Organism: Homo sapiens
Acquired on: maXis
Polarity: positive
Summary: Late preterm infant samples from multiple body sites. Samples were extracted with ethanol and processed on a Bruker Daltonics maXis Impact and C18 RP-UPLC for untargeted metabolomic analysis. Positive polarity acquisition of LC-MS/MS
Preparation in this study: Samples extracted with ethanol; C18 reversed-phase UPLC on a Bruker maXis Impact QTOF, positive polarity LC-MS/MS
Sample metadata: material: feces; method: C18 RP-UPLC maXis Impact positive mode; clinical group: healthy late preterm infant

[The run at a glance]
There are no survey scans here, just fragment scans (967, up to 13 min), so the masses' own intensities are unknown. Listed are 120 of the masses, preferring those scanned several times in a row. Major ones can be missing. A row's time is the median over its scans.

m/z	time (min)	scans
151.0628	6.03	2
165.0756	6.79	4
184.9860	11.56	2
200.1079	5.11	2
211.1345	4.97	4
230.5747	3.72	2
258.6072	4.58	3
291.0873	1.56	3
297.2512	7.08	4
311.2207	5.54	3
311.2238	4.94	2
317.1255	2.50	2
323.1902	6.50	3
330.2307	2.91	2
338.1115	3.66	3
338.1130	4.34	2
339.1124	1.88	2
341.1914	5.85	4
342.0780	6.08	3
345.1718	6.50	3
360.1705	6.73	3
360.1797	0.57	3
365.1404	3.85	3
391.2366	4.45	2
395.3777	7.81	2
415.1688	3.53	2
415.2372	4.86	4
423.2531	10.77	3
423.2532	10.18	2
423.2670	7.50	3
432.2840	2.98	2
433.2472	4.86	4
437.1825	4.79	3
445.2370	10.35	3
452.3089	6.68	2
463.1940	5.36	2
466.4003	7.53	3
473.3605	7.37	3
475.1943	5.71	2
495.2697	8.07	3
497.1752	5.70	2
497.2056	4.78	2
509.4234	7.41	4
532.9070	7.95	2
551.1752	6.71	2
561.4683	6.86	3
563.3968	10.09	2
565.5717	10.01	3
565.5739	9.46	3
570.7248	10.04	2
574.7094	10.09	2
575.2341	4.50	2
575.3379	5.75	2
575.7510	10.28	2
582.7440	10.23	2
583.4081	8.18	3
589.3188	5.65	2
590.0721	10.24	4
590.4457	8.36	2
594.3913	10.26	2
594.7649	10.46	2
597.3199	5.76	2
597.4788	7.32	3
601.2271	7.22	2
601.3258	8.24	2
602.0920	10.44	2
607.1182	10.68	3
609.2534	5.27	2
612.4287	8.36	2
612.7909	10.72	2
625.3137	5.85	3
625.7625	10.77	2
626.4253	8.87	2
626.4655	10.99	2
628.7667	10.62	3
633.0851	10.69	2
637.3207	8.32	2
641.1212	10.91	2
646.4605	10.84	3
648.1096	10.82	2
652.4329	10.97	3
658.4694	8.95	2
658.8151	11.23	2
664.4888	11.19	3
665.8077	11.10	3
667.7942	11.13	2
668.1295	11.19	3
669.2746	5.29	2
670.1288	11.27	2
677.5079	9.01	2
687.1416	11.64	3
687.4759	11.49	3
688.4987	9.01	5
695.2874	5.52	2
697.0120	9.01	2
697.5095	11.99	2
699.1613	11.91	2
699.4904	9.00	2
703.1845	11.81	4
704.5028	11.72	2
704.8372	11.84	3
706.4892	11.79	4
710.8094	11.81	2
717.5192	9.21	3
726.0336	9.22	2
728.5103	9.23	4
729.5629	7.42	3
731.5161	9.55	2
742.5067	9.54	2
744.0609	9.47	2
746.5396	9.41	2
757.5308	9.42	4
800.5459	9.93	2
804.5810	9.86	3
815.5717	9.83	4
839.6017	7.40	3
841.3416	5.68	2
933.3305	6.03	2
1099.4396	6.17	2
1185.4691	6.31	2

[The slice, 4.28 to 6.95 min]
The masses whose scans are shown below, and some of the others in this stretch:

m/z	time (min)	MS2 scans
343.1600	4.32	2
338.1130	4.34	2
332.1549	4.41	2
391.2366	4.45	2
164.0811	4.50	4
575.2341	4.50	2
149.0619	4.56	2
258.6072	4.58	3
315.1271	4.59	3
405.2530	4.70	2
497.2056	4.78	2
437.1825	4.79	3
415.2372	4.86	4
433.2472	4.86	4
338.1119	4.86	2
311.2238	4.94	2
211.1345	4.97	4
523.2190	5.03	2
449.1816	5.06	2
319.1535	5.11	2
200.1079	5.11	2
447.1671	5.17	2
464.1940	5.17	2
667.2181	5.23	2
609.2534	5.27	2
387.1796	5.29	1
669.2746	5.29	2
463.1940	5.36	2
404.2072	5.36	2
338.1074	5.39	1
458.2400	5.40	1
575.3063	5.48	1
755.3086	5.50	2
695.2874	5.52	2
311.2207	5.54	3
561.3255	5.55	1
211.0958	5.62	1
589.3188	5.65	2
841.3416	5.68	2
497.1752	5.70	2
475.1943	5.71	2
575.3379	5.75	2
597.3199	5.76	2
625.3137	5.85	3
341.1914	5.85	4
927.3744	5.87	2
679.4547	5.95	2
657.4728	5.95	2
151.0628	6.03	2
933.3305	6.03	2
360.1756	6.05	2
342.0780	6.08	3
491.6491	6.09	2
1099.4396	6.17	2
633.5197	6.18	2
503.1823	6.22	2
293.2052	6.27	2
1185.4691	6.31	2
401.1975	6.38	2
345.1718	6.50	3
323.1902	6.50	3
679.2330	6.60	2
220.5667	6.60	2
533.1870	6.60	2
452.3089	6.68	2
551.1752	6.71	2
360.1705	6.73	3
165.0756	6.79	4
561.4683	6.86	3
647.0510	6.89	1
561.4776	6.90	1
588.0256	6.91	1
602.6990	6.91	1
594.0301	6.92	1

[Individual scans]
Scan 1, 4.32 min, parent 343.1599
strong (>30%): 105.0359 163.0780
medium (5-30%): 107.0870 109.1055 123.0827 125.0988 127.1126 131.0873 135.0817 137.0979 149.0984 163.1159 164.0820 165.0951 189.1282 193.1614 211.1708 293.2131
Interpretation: Tentative composition C18H20FN4O2+. This scan alone may not settle the call. Confidence 0.77.
Peak formulas, by exact mass:
  125.0988 = C8H13O+
  127.1126 = C8H15O+
  163.0780 = C10H11O2+

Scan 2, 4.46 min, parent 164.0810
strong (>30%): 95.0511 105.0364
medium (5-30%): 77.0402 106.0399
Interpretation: Tentative composition C10H11O2+. The selected precursor is its M+1 isotope peak.

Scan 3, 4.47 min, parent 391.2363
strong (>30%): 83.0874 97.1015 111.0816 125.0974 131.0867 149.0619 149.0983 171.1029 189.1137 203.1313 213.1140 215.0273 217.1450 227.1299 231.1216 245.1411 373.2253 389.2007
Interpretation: Tentative composition C19H35O8+.
Peak formulas, by exact mass:
  83.0874 = C6H11+
  97.1015 = C7H13+
  111.0816 = C7H11O+
  125.0974 = C8H13O+
  131.0867 = C10H11+
  149.0619 = C9H9O2+
  149.0983 = C10H13O+
  171.1029 = C9H15O3+
  189.1137 = C9H17O4+
  203.1313 = C10H19O4+
  213.1140 = C11H17O4+
  217.1450 = C11H21O4+
  227.1299 = C12H19O4+
  231.1216 = C11H19O5+
  245.1411 = C12H21O5+
  373.2253 = C19H33O7+

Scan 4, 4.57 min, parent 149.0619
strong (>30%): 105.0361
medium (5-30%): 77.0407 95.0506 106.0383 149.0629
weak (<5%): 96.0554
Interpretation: Tentative formulas, best first: C6H13O2S+ 0.23.

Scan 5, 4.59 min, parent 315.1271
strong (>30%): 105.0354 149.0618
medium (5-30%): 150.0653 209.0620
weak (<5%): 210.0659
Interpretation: [M+H]+ of C18H18O5, probably Diethylene glycol dibenzoate, O=C(OCCOCCOC(=O)c1ccccc1)c1ccccc1. This scan alone may not settle the call. Confidence 0.71.
Candidates for C18H18O5 [M+H]+, with the chance of each:
  Diethylene glycol dibenzoate, O=C(OCCOCCOC(=O)c1ccccc1)c1ccccc1 0.71
  not listed 0.29
Peak formulas, by exact mass:
  105.0354 = C7H5O+ benzoyl
  149.0618 = C9H9O2+ (piece *CCOC(=O)c1ccccc1)
  209.0620 = C14H9O2+

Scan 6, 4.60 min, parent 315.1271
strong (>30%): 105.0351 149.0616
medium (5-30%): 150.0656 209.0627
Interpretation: [M+H]+ of C18H18O5, probably Diethylene glycol dibenzoate, O=C(OCCOCCOC(=O)c1ccccc1)c1ccccc1. This scan alone may not settle the call. Confidence 0.71.
Candidates for C18H18O5 [M+H]+, with the chance of each:
  Diethylene glycol dibenzoate, O=C(OCCOCCOC(=O)c1ccccc1)c1ccccc1 0.71
  not listed 0.29
Peak formulas, by exact mass:
  105.0351 = C7H5O+ benzoyl
  149.0616 = C9H9O2+ (piece *CCOC(=O)c1ccccc1)
  209.0627 = C14H9O2+

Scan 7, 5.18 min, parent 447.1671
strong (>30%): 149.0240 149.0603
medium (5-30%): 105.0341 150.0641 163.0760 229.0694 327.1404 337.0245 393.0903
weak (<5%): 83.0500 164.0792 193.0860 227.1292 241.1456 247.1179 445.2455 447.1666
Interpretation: Tentative composition C23H27O9+. Confidence 0.61.
Candidates for C23H26O9 [M+H]+, with the chance of each:
  O=C(OCCOCCOCCOCCOC(=O)c1ccccc1C(=O)O)c1ccccc1 (in silico) 0.15
  not listed 0.85
Peak formulas, by exact mass:
  105.0341 = C7H5O+
  149.0240 = C8H5O3+
  149.0603 = C9H9O2+
  163.0760 = C10H11O2+
  227.1292 = C12H19O4+
  447.1666 = C23H27O9+ precursor

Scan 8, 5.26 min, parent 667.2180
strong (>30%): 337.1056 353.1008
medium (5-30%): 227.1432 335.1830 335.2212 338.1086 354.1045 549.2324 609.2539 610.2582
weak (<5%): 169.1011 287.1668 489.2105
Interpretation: Tentative formulas, best first: C38H35O11+ 0.15.

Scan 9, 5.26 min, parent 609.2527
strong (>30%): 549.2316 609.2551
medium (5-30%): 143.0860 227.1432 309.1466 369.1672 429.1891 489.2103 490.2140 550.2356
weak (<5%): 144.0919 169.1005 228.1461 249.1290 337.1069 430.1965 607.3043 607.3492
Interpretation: C28H42NaO13+; most likely C28H42O13 as [M+Na]+. No structure assigned. This scan alone may not settle the call. Confidence 0.90.
Peak formulas, by exact mass:
  143.0860 = C11H11+
  309.1466 = C18H22NaO3+
  369.1672 = C20H26NaO5+
  429.1891 = C22H30NaO7+
  549.2316 = C26H38NaO11+
  609.2551 = C28H42NaO13+ precursor

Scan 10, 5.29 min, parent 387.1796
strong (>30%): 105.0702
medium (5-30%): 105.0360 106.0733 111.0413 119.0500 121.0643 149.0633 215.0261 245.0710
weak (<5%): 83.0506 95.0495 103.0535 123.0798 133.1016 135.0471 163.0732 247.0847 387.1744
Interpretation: C22H27O6+; most likely C22H26O6 as [M+H]+. No structure assigned. Confidence 0.88.
Candidates for C22H26O6 [M+H]+, with the chance of each:
  Cc1ccc(C2OC3COC(c4ccc(C)cc4)OC3C(C(O)CO)O2)cc1 0.51
  Cc1ccc(C2OCC(C3OC(c4ccc(C)cc4)OC3C(O)CO)O2)cc1 0.05
  Cc1ccc(C2OCC(C(O)C(O)C3COC(c4ccc(C)cc4)O3)O2)cc1 0.04
  not listed 0.40
Peak formulas, by exact mass:
  95.0495 = C6H7O+
  105.0360 = C7H5O+
  105.0702 = C8H9+
  119.0500 = C8H7O+
  121.0643 = C8H9O+

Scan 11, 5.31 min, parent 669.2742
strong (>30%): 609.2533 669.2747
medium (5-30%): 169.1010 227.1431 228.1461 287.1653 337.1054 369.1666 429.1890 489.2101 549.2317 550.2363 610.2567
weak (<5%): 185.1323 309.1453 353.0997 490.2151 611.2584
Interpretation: Tentative composition C30H46NaO15+. This scan alone may not settle the call. Confidence 0.72.
Peak formulas, by exact mass:
  309.1453 = C18H22NaO3+
  369.1666 = C20H26NaO5+
  429.1890 = C22H30NaO7+
  489.2101 = C24H34NaO9+
  609.2533 = C28H42NaO13+
  669.2747 = C30H46NaO15+ precursor

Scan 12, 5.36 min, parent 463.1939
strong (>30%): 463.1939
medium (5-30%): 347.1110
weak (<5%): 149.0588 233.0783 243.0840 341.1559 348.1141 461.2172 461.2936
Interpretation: C22H32NaO9+; most likely C22H32O9 as [M+Na]+. No structure assigned. Confidence 0.87.
Peak formulas, by exact mass:
  233.0783 = C11H14NaO4+
  347.1110 = C16H20NaO7+
  463.1939 = C22H32NaO9+ precursor

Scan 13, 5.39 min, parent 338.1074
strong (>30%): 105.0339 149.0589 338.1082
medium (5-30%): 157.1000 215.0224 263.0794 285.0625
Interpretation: [M+Na]+ of C18H18O5, probably Diethylene glycol dibenzoate, O=C(OCCOCCOC(=O)c1ccccc1)c1ccccc1. The selected precursor is its M+1 isotope peak. Confidence 0.75.

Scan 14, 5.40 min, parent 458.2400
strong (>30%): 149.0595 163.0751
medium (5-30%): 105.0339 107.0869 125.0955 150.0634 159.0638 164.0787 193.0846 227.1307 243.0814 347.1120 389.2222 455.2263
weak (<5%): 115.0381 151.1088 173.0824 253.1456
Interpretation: Comes out with scan 12, and the two masses fit one molecule, C22H32O9, as [M+Na]+ there and [M+NH4]+ here. The ion is then C22H36NO9+.
Peak formulas, by exact mass:
  105.0339 = C7H5O+
  107.0869 = C8H11+
  115.0381 = C5H7O3+
  125.0955 = C8H13O+
  149.0595 = C9H9O2+
  163.0751 = C10H11O2+
  173.0824 = C8H13O4+
  227.1307 = C12H19O4+
  243.0814 = C18H11O+
  253.1456 = C14H21O4+

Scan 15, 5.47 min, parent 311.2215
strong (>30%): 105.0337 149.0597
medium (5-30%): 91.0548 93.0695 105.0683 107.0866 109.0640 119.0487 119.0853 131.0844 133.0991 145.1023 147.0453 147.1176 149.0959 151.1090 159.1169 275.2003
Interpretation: Ion formula C18H31O4+; adduct and structure open. This scan alone may not settle the call. Confidence 0.97.
Peak formulas, by exact mass:
  91.0548 = C7H7+
  93.0695 = C7H9+
  105.0337 = C7H5O+
  107.0866 = C8H11+
  109.0640 = C7H9O+
  119.0487 = C8H7O+
  119.0853 = C9H11+
  145.1023 = C11H13+
  147.0453 = C9H7O2+
  147.1176 = C11H15+
  149.0597 = C9H9O2+
  149.0959 = C10H13O+
  159.1169 = C12H15+
  275.2003 = C18H27O2+

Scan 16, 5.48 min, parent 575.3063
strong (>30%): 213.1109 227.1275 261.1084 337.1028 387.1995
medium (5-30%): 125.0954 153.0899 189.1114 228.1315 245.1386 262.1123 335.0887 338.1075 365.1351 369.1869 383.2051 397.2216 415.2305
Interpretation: Tentative composition C28H47O12+. This scan alone may not settle the call. Much of the strong signal is not assigned to this ion.

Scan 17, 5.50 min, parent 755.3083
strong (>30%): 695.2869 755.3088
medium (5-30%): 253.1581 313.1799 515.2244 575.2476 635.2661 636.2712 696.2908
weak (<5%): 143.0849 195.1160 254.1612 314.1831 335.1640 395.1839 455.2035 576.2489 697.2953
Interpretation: Precursor loses C2H4O2 to 695.2869, C6H12O6 to 575.2476. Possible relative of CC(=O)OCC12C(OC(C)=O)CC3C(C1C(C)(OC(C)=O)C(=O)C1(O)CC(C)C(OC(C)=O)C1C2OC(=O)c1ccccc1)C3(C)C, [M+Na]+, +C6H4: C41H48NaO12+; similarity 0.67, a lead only.

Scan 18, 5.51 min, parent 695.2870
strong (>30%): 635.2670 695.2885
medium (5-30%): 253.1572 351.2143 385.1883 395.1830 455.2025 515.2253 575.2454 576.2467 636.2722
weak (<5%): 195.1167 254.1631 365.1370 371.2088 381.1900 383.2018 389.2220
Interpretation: Tentative composition C32H48NaO15+. Confidence 0.58.
Peak formulas, by exact mass:
  253.1572 = C16H22NaO+
  389.2220 = C19H33O8+
  395.1830 = C22H28NaO5+
  455.2025 = C24H32NaO7+
  515.2253 = C26H36NaO9+
  575.2454 = C28H40NaO11+
  635.2670 = C30H44NaO13+
  695.2885 = C32H48NaO15+ precursor

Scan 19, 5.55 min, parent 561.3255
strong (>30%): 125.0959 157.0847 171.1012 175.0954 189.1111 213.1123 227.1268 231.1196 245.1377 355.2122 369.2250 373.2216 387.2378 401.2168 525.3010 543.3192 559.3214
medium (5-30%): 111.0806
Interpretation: Tentative composition C28H49O11+.
Peak formulas, by exact mass:
  111.0806 = C7H11O+
  125.0959 = C8H13O+
  171.1012 = C9H15O3+
  213.1123 = C11H17O4+
  227.1268 = C12H19O4+
  231.1196 = C18H15+
  245.1377 = C12H21O5+
  355.2122 = C19H31O6+
  373.2216 = C19H33O7+
  387.2378 = C20H35O7+
  401.2168 = C20H33O8+
  543.3192 = C28H47O10+

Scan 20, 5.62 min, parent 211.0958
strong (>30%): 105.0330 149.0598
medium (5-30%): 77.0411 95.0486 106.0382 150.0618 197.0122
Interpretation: [M+H]+ of C11H14O4, probably 2-(2-Hydroxyethoxy)ethyl benzoate, O=C(OCCOCCO)c1ccccc1. Confidence 0.75. Class: Benzene and substituted derivatives.
Candidates for C11H14O4 [M+H]+, with the chance of each:
  2-(2-Hydroxyethoxy)ethyl benzoate, O=C(OCCOCCO)c1ccccc1 0.75
  not listed 0.25
Peak formulas, by exact mass:
  95.0486 = C6H7O+
  105.0330 = C7H5O+ benzoyl
  149.0598 = C9H9O2+ (piece *CCOC(=O)c1ccccc1)

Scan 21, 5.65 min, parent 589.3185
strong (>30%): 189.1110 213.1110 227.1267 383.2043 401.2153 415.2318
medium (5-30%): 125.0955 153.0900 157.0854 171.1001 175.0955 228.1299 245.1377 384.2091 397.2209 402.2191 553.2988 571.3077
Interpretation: Tentative composition C29H49O12+.
Peak formulas, by exact mass:
  125.0955 = C8H13O+
  157.0854 = C8H13O3+
  213.1110 = C11H17O4+
  227.1267 = C12H19O4+
  245.1377 = C12H21O5+
  397.2209 = C21H33O7+
  401.2153 = C20H33O8+
  415.2318 = C21H35O8+
  553.2988 = C29H45O10+

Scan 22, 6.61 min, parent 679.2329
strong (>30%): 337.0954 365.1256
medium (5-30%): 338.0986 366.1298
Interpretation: Tentative formulas, best first: C43H35O8+ 0.14.

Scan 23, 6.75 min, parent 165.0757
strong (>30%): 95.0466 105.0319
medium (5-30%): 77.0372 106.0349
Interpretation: Tentative formulas, best first: C7H9N4O+ 0.26.

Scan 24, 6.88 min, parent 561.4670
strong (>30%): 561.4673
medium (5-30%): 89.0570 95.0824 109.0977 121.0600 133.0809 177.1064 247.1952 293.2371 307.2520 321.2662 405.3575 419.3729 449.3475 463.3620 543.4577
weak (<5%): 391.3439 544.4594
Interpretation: Precursor loses H2O to 543.4577.

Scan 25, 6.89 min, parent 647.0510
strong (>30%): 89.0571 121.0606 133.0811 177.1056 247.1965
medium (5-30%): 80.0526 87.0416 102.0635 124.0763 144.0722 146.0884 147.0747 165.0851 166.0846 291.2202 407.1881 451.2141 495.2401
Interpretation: Unknown.

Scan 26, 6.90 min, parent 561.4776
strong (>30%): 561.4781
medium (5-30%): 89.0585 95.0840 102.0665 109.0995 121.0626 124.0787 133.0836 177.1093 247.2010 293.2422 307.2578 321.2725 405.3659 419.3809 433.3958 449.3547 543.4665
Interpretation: Precursor loses H2O to 543.4665. Low-mass fragments fit 89.0585 C4H9O2+. Often a marker: 89.0585 (polyethylene glycol unit); isomers are possible.

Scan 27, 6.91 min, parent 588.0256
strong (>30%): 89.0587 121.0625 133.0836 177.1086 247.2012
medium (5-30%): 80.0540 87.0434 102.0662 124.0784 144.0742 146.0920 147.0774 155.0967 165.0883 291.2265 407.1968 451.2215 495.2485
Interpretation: Low-mass fragments fit 124.0784 C7H10NO+, 89.0587 C4H9O2+, 87.0434 C4H7O2+. Often a marker: 89.0587 (polyethylene glycol unit); isomers are possible.

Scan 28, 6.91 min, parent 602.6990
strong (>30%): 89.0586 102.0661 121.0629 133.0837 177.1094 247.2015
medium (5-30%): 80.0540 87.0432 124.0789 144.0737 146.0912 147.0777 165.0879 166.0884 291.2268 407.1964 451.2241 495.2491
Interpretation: Low-mass fragments fit 89.0586 C4H9O2+, 87.0432 C4H7O2+. Often a marker: 89.0586 (polyethylene glycol unit); isomers are possible.

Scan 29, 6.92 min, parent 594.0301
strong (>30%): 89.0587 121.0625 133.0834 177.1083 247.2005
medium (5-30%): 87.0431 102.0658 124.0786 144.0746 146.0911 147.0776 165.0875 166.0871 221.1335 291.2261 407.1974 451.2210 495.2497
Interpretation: Low-mass fragments fit 89.0587 C4H9O2+, 87.0431 C4H7O2+. Often a marker: 89.0587 (polyethylene glycol unit); isomers are possible.

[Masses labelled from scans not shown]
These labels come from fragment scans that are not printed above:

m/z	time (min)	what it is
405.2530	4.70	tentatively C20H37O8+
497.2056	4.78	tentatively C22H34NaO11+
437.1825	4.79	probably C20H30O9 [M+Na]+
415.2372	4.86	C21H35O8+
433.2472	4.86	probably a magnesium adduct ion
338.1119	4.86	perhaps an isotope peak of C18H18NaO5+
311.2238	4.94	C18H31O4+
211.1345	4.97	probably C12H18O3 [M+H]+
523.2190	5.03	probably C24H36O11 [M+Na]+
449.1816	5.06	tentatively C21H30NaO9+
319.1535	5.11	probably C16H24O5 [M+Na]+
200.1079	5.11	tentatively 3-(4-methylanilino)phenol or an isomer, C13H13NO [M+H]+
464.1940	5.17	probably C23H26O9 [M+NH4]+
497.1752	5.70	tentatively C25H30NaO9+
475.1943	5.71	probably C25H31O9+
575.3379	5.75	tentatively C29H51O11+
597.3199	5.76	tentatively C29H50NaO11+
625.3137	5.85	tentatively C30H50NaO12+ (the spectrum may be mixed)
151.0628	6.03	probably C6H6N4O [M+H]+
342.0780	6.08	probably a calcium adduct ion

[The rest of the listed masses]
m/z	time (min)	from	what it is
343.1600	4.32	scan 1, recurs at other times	tentatively C18H20FN4O2+ (perhaps background, or a peak's tail)
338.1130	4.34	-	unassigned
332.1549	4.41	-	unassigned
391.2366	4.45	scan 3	tentatively C19H35O8+
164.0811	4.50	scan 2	perhaps an isotope peak of C10H11O2+
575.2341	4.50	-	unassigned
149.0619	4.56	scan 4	unassigned
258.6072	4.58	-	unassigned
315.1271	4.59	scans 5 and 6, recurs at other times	likely Diethylene glycol dibenzoate, C18H18O5 [M+H]+, usually a lab contaminant (perhaps background, or a peak's tail)
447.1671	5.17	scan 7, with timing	probably [M+H]+ of the molecule that gives 464.1940 (C23H26O9)
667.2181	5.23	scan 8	unassigned
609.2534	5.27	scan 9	probably C28H42O13 [M+Na]+
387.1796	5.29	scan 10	probably C22H26O6 [M+H]+
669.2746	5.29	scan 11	tentatively C30H46NaO15+
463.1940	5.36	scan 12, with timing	probably [M+Na]+ of the molecule that gives 458.2400 (C22H32O9)
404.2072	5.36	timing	probably [M+NH4]+ of the molecule that gives 387.1796 (C22H26O6)
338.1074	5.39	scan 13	perhaps an isotope peak of C18H18NaO5+
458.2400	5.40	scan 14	probably C22H32O9 [M+NH4]+
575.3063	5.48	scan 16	tentatively C28H47O12+ (the spectrum may be mixed)
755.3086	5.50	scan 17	unassigned
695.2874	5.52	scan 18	tentatively C32H48NaO15+
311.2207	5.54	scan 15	probably C18H31O4+
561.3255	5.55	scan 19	tentatively C28H49O11+
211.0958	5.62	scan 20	likely 2-(2-Hydroxyethoxy)ethyl benzoate, C11H14O4 [M+H]+, usually a lab contaminant
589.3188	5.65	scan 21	tentatively C29H49O12+
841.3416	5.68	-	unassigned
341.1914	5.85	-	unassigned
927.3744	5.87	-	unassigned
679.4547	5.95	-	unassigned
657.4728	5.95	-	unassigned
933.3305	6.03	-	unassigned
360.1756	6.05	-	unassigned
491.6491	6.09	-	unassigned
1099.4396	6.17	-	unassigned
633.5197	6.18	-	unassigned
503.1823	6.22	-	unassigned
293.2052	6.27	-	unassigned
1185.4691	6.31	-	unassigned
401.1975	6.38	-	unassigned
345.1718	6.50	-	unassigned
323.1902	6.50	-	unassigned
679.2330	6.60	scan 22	unassigned
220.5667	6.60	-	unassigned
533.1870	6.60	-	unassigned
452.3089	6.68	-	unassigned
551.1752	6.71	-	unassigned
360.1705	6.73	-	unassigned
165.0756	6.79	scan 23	unassigned
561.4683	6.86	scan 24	unassigned
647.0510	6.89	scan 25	unassigned
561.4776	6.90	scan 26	unassigned
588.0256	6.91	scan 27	unassigned
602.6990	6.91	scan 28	unassigned
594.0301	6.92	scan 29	unassigned

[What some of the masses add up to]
- At 5.17 min, 2 masses probably come from one molecule, C23H26O9: 464.1940 [M+NH4]+ and 447.1671 [M+H]+.
- At 5.29 min, 2 masses probably come from one molecule, C22H26O6: 387.1796 [M+H]+ and 404.2072 [M+NH4]+.
- At 5.40 min, 2 masses probably come from one molecule, C22H32O9: 458.2400 [M+NH4]+ and 463.1940 [M+Na]+.